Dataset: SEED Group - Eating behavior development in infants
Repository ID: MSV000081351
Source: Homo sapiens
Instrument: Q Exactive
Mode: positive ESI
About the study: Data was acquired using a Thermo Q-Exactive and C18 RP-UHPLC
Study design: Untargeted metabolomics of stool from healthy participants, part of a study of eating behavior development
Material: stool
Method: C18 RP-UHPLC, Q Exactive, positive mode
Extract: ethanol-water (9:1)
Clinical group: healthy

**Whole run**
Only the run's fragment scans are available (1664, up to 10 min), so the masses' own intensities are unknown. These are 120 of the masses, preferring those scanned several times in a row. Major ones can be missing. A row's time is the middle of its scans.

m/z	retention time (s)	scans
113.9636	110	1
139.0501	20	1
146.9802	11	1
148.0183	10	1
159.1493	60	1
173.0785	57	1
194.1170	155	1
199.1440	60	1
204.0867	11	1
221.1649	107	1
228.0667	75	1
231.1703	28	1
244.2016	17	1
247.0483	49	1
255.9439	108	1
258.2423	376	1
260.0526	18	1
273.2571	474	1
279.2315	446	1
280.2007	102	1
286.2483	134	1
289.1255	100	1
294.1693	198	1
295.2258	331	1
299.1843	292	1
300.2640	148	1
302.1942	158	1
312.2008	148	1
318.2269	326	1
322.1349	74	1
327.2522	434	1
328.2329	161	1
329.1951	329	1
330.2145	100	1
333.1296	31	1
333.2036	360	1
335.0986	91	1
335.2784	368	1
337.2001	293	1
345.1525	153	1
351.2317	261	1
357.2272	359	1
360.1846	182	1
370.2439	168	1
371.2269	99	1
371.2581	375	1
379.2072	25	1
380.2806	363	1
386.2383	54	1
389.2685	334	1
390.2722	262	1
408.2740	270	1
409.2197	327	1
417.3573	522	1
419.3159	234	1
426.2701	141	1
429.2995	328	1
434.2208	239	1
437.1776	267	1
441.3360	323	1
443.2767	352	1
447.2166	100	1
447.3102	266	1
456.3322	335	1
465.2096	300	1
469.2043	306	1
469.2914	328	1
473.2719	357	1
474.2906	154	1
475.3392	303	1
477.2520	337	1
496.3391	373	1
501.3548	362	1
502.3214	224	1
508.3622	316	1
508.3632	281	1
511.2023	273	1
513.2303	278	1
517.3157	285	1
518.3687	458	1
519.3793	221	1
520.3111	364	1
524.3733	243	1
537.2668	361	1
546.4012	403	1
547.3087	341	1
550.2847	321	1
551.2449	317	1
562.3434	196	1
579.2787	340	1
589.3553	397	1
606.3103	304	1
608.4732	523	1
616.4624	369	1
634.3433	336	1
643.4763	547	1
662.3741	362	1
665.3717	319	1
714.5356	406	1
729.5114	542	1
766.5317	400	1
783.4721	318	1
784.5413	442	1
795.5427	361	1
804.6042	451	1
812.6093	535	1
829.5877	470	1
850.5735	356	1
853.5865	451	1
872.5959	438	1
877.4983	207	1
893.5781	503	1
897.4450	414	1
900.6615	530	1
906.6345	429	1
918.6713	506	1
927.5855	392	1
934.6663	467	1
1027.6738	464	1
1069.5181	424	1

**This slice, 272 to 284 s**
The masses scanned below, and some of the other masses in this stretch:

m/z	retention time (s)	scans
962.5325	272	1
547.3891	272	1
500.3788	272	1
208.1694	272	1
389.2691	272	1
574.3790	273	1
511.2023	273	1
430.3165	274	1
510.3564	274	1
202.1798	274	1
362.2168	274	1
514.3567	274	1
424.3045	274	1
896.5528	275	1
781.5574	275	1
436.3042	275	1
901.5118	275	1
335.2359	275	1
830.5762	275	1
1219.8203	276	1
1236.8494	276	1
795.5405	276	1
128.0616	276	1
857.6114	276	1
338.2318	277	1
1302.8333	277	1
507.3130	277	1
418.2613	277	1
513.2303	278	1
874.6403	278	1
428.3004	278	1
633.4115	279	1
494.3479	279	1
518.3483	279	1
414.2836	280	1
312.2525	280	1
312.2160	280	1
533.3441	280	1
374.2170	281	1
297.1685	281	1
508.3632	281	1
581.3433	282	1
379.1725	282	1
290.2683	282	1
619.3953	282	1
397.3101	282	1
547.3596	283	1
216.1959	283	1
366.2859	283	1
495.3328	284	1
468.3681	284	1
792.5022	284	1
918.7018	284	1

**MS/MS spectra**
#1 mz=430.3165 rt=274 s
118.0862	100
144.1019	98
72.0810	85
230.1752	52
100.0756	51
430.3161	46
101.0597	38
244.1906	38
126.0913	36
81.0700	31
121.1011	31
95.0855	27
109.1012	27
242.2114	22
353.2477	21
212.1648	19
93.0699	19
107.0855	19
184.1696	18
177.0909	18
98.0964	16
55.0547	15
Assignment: Tentative composition C23H44NO6+.
Peak formulas, by exact mass:
430.3161 C23H44NO6+ (precursor)
244.1906 C13H26NO3+
242.2114 C14H28NO2+
230.1752 C12H24NO3+
212.1648 C12H22NO2+
184.1696 C11H22NO+
177.0909 C11H13O2+
144.1019 C7H14NO2+
126.0913 C7H12NO+
121.1011 C9H13+
118.0862 C5H12NO2+
109.1012 C8H13+
107.0855 C8H11+
101.0597 C5H9O2+
100.0756 C5H10NO+
98.0964 C6H12N+
95.0855 C7H11+
93.0699 C7H9+
81.0700 C6H9+
72.0810 C4H10N+
55.0547 C4H7+

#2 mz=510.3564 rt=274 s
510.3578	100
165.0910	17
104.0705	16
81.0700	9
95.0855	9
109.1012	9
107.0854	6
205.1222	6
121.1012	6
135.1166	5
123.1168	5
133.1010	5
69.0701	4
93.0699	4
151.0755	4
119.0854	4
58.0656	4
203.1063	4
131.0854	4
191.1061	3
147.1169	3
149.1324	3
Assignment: Tentative formulas, best first: C32H48NO4+ 0.77. Assuming C32H48NO4+: fragment formulas: 205.1222 C13H17O2+, 203.1063 C13H15O2+, 191.1061 C12H15O2+, 165.0910 C10H13O2+, 151.0755 C9H11O2+, 149.1324 C11H17+, 147.1169 C11H15+, 135.1166 C10H15+, 131.0854 C10H11+, 123.1168 C9H15+, 121.1012 C9H13+, 119.0854 C9H11+, 109.1012 C8H13+, 107.0854 C8H11+, 104.0705 C4H10NO2+, 95.0855 C7H11+, 93.0699 C7H9+, 81.0700 C6H9+, 69.0701 C5H9+, 58.0656 C3H8N+.

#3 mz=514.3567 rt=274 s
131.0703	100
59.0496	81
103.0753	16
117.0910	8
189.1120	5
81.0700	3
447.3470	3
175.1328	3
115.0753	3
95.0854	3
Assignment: C24H52NO10+; most likely C24H48O10 as [M+NH4]+. No structure assigned.
Ranked candidates for C24H48O10 [M+NH4]+:
CC(O)COC(C)COC(C)COC(C)COC(C)COC(C)COC(C)COC(C)C(=O)O (in silico) (0.16)
CC(O)COC(C)COC(C)COC(C)C(=O)OC(C)COC(C)COC(C)COC(C)CO (0.08)
CC(O)COC(C)COC(C)COC(C)COC(C)COC(C)COC(C)COCCC(=O)O (0.04)
something else (0.72)
Peak formulas, by exact mass:
189.1120 C9H17O4+
131.0703 C6H11O3+
117.0910 C6H13O2+
103.0753 C5H11O2+
59.0496 C3H7O+

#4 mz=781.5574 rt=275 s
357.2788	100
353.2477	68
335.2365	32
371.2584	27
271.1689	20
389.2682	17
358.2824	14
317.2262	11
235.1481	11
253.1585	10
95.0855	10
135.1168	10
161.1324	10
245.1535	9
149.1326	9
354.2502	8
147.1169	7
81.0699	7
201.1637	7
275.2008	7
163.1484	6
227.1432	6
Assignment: Tentative composition C48H77O8+. Likely class: Steroids and steroid derivatives.
Peak formulas, by exact mass:
389.2682 C24H37O4+
371.2584 C24H35O3+
357.2788 C24H37O2+
353.2477 C24H33O2+
335.2365 C24H31O+
317.2262 C24H29+
275.2008 C18H27O2+
271.1689 C18H23O2+
253.1585 C18H21O+
245.1535 C16H21O2+
235.1481 C18H19+
227.1432 C16H19O+
201.1637 C15H21+
163.1484 C12H19+
161.1324 C12H17+
149.1326 C11H17+
147.1169 C11H15+
135.1168 C10H15+
95.0855 C7H11+
81.0699 C6H9+

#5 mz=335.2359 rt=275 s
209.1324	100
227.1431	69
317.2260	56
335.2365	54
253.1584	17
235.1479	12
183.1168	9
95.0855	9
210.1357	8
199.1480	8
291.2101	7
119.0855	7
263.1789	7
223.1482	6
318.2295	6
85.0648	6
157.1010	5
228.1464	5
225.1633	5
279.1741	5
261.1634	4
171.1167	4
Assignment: Tentative composition C24H31O+. Possibly formed in the source.
Peak formulas, by exact mass:
335.2365 C24H31O+ (precursor)
317.2260 C24H29+
291.2101 C22H27+
279.1741 C20H23O+
263.1789 C20H23+
261.1634 C20H21+
253.1584 C18H21O+
235.1479 C18H19+
227.1431 C16H19O+
225.1633 C17H21+
223.1482 C17H19+
209.1324 C16H17+
199.1480 C15H19+
183.1168 C14H15+
171.1167 C13H15+
157.1010 C12H13+
119.0855 C9H11+
95.0855 C7H11+
85.0648 C5H9O+

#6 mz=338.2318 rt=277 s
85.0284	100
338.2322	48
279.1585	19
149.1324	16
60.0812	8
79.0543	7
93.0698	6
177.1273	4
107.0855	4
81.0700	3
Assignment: CAR 12:3, C19H31NO4, [M+H]+; acylcarnitine by its class-specific fragments. The chain is known only by its carbons and double bonds.
Peak formulas, by exact mass:
338.2322 C19H32NO4+ (precursor)
279.1585 C16H23O4+
149.1324 C11H17+
93.0698 C7H9+
85.0284 C4H5O2+
79.0543 C6H7+
60.0812 C3H10N+

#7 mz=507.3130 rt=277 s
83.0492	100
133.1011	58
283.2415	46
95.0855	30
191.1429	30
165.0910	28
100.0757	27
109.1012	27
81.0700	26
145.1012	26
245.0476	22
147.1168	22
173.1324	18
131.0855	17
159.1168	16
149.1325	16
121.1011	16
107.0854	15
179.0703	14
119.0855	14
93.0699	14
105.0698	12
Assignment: Small ions: 173.1324 C13H17+, 159.1168 C12H15+, 149.1325 C11H17+, 147.1168 C11H15+, 145.1012 C11H13+, 131.0855 C10H11+, 121.1011 C9H13+, 119.0855 C9H11+, 109.1012 C8H13+, 107.0854 C8H11+, 105.0698 C8H9+, 100.0757 C5H10NO+, 95.0855 C7H11+, 93.0699 C7H9+, 83.0492 C5H7O+, 81.0700 C6H9+.

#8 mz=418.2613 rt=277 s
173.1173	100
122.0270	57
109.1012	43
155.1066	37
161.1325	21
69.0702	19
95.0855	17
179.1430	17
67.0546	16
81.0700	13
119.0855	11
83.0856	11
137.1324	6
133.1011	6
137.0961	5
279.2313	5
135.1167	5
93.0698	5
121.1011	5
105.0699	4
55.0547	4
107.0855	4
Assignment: C21H40NO5S+; most likely C21H39NO5S as [M+H]+. No structure assigned.
Peak formulas, by exact mass:
279.2313 C18H31O2+
179.1430 C12H19O+
173.1173 C9H17O3+
161.1325 C12H17+
155.1066 C9H15O2+
137.1324 C10H17+
137.0961 C9H13O+
135.1167 C10H15+
122.0270 C3H8NO2S+
121.1011 C9H13+
119.0855 C9H11+
109.1012 C8H13+
105.0699 C8H9+
95.0855 C7H11+
93.0698 C7H9+
83.0856 C6H11+
81.0700 C6H9+
69.0702 C5H9+
67.0546 C5H7+
55.0547 C4H7+

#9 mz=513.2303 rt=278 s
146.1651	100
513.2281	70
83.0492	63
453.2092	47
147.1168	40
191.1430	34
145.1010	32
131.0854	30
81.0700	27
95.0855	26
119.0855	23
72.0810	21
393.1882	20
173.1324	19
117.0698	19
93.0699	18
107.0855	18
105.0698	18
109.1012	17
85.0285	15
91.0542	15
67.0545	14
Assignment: C23H38NaO11+; most likely C23H38O11 as [M+Na]+. No structure assigned. A better scan would help confirm this.
Peak formulas, by exact mass:
513.2281 C23H38NaO11+ (precursor)
453.2092 C21H34NaO9+
393.1882 C19H30NaO7+
191.1430 C13H19O+
173.1324 C13H17+
147.1168 C11H15+
145.1010 C11H13+
131.0854 C10H11+
119.0855 C9H11+
117.0698 C9H9+
109.1012 C8H13+
107.0855 C8H11+
105.0698 C8H9+
95.0855 C7H11+
93.0699 C7H9+
91.0542 C7H7+
85.0285 C4H5O2+
83.0492 C5H7O+
81.0700 C6H9+
67.0545 C5H7+

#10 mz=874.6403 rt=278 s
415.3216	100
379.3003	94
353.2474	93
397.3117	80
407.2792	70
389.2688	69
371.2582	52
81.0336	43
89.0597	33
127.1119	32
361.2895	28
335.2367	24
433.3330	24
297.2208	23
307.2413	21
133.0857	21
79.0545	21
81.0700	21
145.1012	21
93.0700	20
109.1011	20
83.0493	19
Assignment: Small ions: 145.1012 C11H13+, 127.1119 C8H15O+, 109.1011 C8H13+, 93.0700 C7H9+, 89.0597 C4H9O2+, 83.0493 C5H7O+, 81.0700 C6H9+, 81.0336 C5H5O+, 79.0545 C6H7+. Possible markers: 89.0597 (polyethylene glycol unit).

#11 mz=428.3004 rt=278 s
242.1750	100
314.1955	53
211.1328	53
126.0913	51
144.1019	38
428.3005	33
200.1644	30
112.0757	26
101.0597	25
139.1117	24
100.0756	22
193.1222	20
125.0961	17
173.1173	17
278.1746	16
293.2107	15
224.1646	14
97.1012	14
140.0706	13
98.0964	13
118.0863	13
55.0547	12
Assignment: Composition C23H42NO6+; not identified further.
Peak formulas, by exact mass:
428.3005 C23H42NO6+ (precursor)
314.1955 C16H28NO5+
293.2107 C18H29O3+
242.1750 C13H24NO3+
224.1646 C13H22NO2+
211.1328 C12H19O3+
200.1644 C11H22NO2+
193.1222 C12H17O2+
173.1173 C9H17O3+
144.1019 C7H14NO2+
140.0706 C7H10NO2+
139.1117 C9H15O+
126.0913 C7H12NO+
125.0961 C8H13O+
118.0863 C5H12NO2+
112.0757 C6H10NO+
101.0597 C5H9O2+
100.0756 C5H10NO+
98.0964 C6H12N+
97.1012 C7H13+
55.0547 C4H7+

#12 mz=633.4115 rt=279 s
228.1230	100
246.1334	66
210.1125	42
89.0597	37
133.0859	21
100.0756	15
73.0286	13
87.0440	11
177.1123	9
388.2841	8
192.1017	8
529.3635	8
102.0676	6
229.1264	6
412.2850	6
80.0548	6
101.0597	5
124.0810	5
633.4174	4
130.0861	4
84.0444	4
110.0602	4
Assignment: Small ions: 100.0756 C5H10NO+, 89.0597 C4H9O2+, 87.0440 C4H7O2+, 73.0286 C3H5O2+. Possible markers: 89.0597 (polyethylene glycol unit). Tentative formulas, best first: C35H57N2O8+ 0.25.

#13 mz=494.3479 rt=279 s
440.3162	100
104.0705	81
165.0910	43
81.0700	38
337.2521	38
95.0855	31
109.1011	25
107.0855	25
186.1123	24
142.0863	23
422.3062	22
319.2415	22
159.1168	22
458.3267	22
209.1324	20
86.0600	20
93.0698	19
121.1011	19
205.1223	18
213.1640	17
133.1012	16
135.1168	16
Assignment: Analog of Cholylsarcosine (CC(CCC(=O)N(C)CC(=O)O)C1CCC2C3C(O)CC4CC(O)CCC4(C)C3CC(O)C12C); mass difference +14.0157, +CH2. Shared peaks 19, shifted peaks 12. Ion C28H48NO6+, neutral C28H47NO6. The link is tentative.
Peak formulas, by exact mass:
458.3267 C28H44NO4+
440.3162 C28H42NO3+
213.1640 C16H21+
209.1324 C16H17+
186.1123 C9H16NO3+
159.1168 C12H15+
135.1168 C10H15+
121.1011 C9H13+
109.1011 C8H13+
107.0855 C8H11+
104.0705 C4H10NO2+
95.0855 C7H11+
93.0698 C7H9+
81.0700 C6H9+

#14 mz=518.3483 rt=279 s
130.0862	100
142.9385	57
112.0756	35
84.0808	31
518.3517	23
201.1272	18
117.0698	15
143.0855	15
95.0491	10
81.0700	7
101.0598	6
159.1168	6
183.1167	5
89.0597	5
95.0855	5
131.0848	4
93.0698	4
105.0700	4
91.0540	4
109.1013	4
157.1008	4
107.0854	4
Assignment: Tentative composition C30H48NO6+. A better scan would help confirm this.
Peak formulas, by exact mass:
518.3517 C30H48NO6+ (precursor)
201.1272 C14H17O+
183.1167 C14H15+
159.1168 C12H15+
143.0855 C11H11+
131.0848 C10H11+
130.0862 C6H12NO2+
117.0698 C9H9+
112.0756 C6H10NO+
101.0598 C5H9O2+
95.0855 C7H11+
95.0491 C6H7O+
84.0808 C5H10N+
81.0700 C6H9+

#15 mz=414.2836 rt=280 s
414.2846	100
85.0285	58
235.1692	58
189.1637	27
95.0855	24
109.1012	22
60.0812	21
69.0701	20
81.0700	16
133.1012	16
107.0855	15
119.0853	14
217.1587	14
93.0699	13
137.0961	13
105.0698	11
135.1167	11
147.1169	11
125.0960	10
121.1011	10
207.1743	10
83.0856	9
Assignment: Lipid: CAR 15:2;O2 (C22H39NO6, [M+H]+). The places of the oxygens and of any double bond are not determined.
Peak formulas, by exact mass:
414.2846 C22H40NO6+ (precursor)
235.1692 C15H23O2+
217.1587 C15H21O+
207.1743 C14H23O+
189.1637 C14H21+
147.1169 C11H15+
137.0961 C9H13O+
135.1167 C10H15+
125.0960 C8H13O+
121.1011 C9H13+
119.0853 C9H11+
109.1012 C8H13+
107.0855 C8H11+
105.0698 C8H9+
95.0855 C7H11+
93.0699 C7H9+
85.0285 C4H5O2+
83.0856 C6H11+
81.0700 C6H9+
69.0701 C5H9+
60.0812 C3H10N+

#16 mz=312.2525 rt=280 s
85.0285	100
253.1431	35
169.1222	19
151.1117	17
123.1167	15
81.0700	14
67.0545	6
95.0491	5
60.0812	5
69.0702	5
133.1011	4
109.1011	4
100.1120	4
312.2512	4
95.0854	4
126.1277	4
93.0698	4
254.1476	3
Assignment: Composition C18H34NO3+; not identified further.
Peak formulas, by exact mass:
312.2512 C18H34NO3+ (precursor)
169.1222 C10H17O2+
151.1117 C10H15O+
123.1167 C9H15+
109.1011 C8H13+
100.1120 C6H14N+
95.0491 C6H7O+
85.0285 C4H5O2+
81.0700 C6H9+
69.0702 C5H9+
67.0545 C5H7+
60.0812 C3H10N+

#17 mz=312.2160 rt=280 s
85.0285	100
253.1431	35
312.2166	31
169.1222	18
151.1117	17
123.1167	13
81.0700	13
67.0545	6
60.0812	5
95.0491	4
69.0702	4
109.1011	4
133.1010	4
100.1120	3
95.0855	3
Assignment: acylcarnitine; CAR 10:2; C17H29NO4; [M+H]+.
Peak formulas, by exact mass:
312.2166 C17H30NO4+ (precursor)
253.1431 C14H21O4+
169.1222 C10H17O2+
151.1117 C10H15O+
123.1167 C9H15+
109.1011 C8H13+
95.0491 C6H7O+
85.0285 C4H5O2+
81.0700 C6H9+
69.0702 C5H9+
67.0545 C5H7+
60.0812 C3H10N+

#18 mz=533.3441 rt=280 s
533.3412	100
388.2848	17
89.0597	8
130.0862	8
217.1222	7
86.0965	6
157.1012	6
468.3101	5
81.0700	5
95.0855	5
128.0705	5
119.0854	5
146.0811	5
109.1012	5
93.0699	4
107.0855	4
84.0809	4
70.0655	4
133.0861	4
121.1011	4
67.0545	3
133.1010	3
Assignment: Small ions: 157.1012 C12H13+, 146.0811 C6H12NO3+, 130.0862 C6H12NO2+, 121.1011 C9H13+, 119.0854 C9H11+, 109.1012 C8H13+, 107.0855 C8H11+, 95.0855 C7H11+, 93.0699 C7H9+, 89.0597 C4H9O2+, 86.0965 C5H12N+, 84.0809 C5H10N+, 81.0700 C6H9+, 70.0655 C4H8N+, 67.0545 C5H7+. Possible markers: 89.0597 (polyethylene glycol unit), 86.0965 (leucine or isoleucine immonium), 84.0809 (lysine or pipecolate immonium). Tentative formulas, best first: C26H49N2O9+ 0.42.

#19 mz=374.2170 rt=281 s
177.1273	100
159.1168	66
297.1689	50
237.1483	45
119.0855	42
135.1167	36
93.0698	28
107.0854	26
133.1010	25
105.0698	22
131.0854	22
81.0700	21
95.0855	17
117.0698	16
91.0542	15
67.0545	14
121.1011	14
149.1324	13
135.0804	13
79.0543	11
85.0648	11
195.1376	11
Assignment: C18H32NO7+; most likely C18H28O7 as [M+NH4]+. No structure assigned.
Peak formulas, by exact mass:
297.1689 C16H25O5+
237.1483 C14H21O3+
195.1376 C12H19O2+
177.1273 C12H17O+
159.1168 C12H15+
149.1324 C11H17+
135.1167 C10H15+
135.0804 C9H11O+
131.0854 C10H11+
121.1011 C9H13+
119.0855 C9H11+
117.0698 C9H9+
107.0854 C8H11+
105.0698 C8H9+
95.0855 C7H11+
93.0698 C7H9+
91.0542 C7H7+
85.0648 C5H9O+
81.0700 C6H9+
79.0543 C6H7+
67.0545 C5H7+

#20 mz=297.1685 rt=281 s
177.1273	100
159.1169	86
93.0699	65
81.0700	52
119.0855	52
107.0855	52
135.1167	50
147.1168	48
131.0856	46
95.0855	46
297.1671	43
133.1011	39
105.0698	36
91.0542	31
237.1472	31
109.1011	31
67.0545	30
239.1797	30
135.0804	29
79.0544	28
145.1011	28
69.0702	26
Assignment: Precursor loses C2H4O2 to 237.1472, C6H10O5 to 135.1167. Tentative formulas, best first: C16H25O5+ 0.50. Assuming C16H25O5+: fragments: 177.1273 C12H17O+, 159.1169 C12H15+, 147.1168 C11H15+, 145.1011 C11H13+, 135.1167 C10H15+, 135.0804 C9H11O+, 131.0856 C10H11+, 119.0855 C9H11+, 109.1011 C8H13+, 107.0855 C8H11+, 105.0698 C8H9+, 95.0855 C7H11+, 93.0699 C7H9+, 91.0542 C7H7+, 81.0700 C6H9+, 79.0544 C6H7+, 69.0702 C5H9+, 67.0545 C5H7+.

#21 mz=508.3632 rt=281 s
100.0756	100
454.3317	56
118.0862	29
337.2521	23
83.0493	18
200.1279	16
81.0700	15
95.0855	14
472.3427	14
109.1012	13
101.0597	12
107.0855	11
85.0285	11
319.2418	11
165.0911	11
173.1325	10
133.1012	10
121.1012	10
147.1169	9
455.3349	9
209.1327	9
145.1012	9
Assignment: [M+H]+ of C29H49NO6; probably Val-CA, CC(C)C(NC(=O)CCC(C)C1CCC2C3C(O)CC4CC(O)CCC4(C)C3CC(O)C12C)C(=O)O or a near isomer.
Peak formulas, by exact mass:
472.3427 C29H46NO4+
454.3317 C29H44NO3+
209.1327 C16H17+
200.1279 C10H18NO3+
173.1325 C13H17+
165.0911 C10H13O2+
147.1169 C11H15+
145.1012 C11H13+
121.1012 C9H13+
118.0862 C5H12NO2+
109.1012 C8H13+
107.0855 C8H11+
101.0597 C5H9O2+
100.0756 C5H10NO+
95.0855 C7H11+
85.0285 C4H5O2+
83.0493 C5H7O+
81.0700 C6H9+

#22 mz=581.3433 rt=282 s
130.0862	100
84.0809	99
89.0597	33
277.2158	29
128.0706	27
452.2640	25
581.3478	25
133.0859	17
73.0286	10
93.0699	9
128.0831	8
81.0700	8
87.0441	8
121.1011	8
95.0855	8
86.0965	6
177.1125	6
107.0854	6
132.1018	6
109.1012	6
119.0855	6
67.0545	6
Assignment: Small ions: 130.0862 C6H12NO2+, 128.0706 C6H10NO2+, 121.1011 C9H13+, 119.0855 C9H11+, 109.1012 C8H13+, 107.0854 C8H11+, 95.0855 C7H11+, 93.0699 C7H9+, 89.0597 C4H9O2+, 87.0441 C4H7O2+, 86.0965 C5H12N+, 84.0809 C5H10N+, 81.0700 C6H9+, 73.0286 C3H5O2+, 67.0545 C5H7+. Possible markers: 89.0597 (polyethylene glycol unit), 84.0809 (lysine or pipecolate immonium). Tentative formulas, best first: C30H49N2O9+ 0.28.

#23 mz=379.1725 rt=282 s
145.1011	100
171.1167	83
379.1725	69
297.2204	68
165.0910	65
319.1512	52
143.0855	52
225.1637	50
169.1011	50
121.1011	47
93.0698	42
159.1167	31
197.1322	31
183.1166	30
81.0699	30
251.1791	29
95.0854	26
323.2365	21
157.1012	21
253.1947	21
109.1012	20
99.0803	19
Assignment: Comes out with scan 19, and together they fit one molecule, C18H28O7, as [M+NH4]+ there and [M+Na]+ here. That would make the ion C18H28NaO7+.
Peak formulas, by exact mass:
379.1725 C18H28NaO7+ (precursor)
319.1512 C16H24NaO5+
225.1637 C17H21+
197.1322 C15H17+
183.1166 C14H15+
171.1167 C13H15+
169.1011 C13H13+
165.0910 C10H13O2+
159.1167 C12H15+
157.1012 C12H13+
145.1011 C11H13+
143.0855 C11H11+
121.1011 C9H13+
109.1012 C8H13+
99.0803 C6H11O+
95.0854 C7H11+
93.0698 C7H9+
81.0699 C6H9+

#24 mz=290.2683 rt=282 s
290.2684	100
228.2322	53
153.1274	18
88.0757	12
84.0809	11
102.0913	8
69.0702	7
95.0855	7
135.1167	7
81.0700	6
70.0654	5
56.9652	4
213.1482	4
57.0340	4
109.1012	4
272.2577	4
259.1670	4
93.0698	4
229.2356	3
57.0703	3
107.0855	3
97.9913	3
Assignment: Composition C16H36NO3+; not identified further.
Peak formulas, by exact mass:
290.2684 C16H36NO3+ (precursor)
272.2577 C16H34NO2+
228.2322 C14H30NO+
153.1274 C10H17O+
135.1167 C10H15+
109.1012 C8H13+
107.0855 C8H11+
102.0913 C5H12NO+
95.0855 C7H11+
93.0698 C7H9+
88.0757 C4H10NO+
84.0809 C5H10N+
81.0700 C6H9+
70.0654 C4H8N+
69.0702 C5H9+
57.0703 C4H9+
57.0340 C3H5O+

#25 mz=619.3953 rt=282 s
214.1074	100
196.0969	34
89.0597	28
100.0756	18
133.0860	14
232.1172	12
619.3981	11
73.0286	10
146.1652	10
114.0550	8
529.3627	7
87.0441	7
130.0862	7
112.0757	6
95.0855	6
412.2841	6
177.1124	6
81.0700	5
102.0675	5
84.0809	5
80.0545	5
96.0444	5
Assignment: Small ions: 146.1652 C7H20N3+, 130.0862 C6H12NO2+, 114.0550 C5H8NO2+, 112.0757 C6H10NO+, 100.0756 C5H10NO+, 95.0855 C7H11+, 89.0597 C4H9O2+, 87.0441 C4H7O2+, 81.0700 C6H9+, 73.0286 C3H5O2+. Possible markers: 89.0597 (polyethylene glycol unit). Tentative formulas, best first: C34H55N2O8+ 0.28.

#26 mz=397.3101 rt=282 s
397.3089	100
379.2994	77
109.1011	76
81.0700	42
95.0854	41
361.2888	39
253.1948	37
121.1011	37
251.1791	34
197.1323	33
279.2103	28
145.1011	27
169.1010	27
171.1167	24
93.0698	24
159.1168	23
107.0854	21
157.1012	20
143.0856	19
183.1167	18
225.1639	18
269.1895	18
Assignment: Composition C27H41O2+; not identified further. Likely class: Steroids and steroid derivatives.
Peak formulas, by exact mass:
397.3089 C27H41O2+ (precursor)
379.2994 C27H39O+
361.2888 C27H37+
279.2103 C21H27+
269.1895 C19H25O+
253.1948 C19H25+
251.1791 C19H23+
225.1639 C17H21+
197.1323 C15H17+
183.1167 C14H15+
171.1167 C13H15+
169.1010 C13H13+
159.1168 C12H15+
157.1012 C12H13+
145.1011 C11H13+
143.0856 C11H11+
121.1011 C9H13+
109.1011 C8H13+
107.0854 C8H11+
95.0854 C7H11+
93.0698 C7H9+
81.0700 C6H9+

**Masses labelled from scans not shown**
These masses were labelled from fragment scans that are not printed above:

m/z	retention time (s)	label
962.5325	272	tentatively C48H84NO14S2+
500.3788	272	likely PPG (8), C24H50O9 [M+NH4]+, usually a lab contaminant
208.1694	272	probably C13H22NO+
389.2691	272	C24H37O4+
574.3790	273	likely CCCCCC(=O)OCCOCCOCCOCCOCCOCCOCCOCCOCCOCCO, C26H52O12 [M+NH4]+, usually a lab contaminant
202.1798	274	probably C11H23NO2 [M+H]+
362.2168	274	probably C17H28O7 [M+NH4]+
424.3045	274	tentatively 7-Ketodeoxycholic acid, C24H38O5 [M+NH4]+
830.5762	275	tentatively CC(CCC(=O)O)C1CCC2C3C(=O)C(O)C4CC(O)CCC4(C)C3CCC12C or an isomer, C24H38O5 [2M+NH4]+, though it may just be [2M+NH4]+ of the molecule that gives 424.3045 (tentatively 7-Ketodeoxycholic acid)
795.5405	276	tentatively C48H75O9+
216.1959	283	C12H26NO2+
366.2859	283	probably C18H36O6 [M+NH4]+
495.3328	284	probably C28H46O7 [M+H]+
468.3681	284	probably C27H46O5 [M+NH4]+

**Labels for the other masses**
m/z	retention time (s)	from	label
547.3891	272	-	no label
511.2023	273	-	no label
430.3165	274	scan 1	tentatively C23H44NO6+
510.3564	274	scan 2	no label
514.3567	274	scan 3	probably C24H48O10 [M+NH4]+
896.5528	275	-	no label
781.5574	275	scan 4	tentatively C48H77O8+
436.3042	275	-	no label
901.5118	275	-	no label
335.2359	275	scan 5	tentatively C24H31O+
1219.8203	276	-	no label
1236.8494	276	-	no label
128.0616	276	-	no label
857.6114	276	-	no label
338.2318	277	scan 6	CAR 12:3, C19H31NO4 [M+H]+
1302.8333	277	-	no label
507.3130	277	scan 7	no label
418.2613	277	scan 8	probably C21H39NO5S [M+H]+
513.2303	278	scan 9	probably C23H38O11 [M+Na]+
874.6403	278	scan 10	no label
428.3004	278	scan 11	C23H42NO6+
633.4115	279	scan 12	no label
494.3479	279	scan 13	C28H48NO6+
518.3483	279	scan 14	tentatively C30H48NO6+
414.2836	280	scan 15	CAR 15:2;O2, C22H39NO6 [M+H]+
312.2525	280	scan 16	C18H34NO3+
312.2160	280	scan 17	CAR 10:2, C17H29NO4 [M+H]+
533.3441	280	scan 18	no label
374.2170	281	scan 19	probably C18H28O7 [M+NH4]+
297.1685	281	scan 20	no label
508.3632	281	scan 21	likely Val-CA or an isomer, C29H49NO6 [M+H]+
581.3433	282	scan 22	no label
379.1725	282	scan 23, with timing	probably [M+Na]+ of the molecule that gives 374.2170 (C18H28O7)
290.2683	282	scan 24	C16H36NO3+
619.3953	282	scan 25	no label
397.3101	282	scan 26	C27H41O2+
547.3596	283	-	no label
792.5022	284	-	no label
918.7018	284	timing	probably [2M+NH4]+ of the molecule that gives 468.3681 (C27H46O5)

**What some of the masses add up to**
- At 281 s, 2 masses probably come from one molecule, C18H28O7: 374.2170 [M+NH4]+ and 379.1725 [M+Na]+.
- At 284 s, 2 masses probably come from one molecule, C27H46O5: 468.3681 [M+NH4]+ and 918.7018 [2M+NH4]+.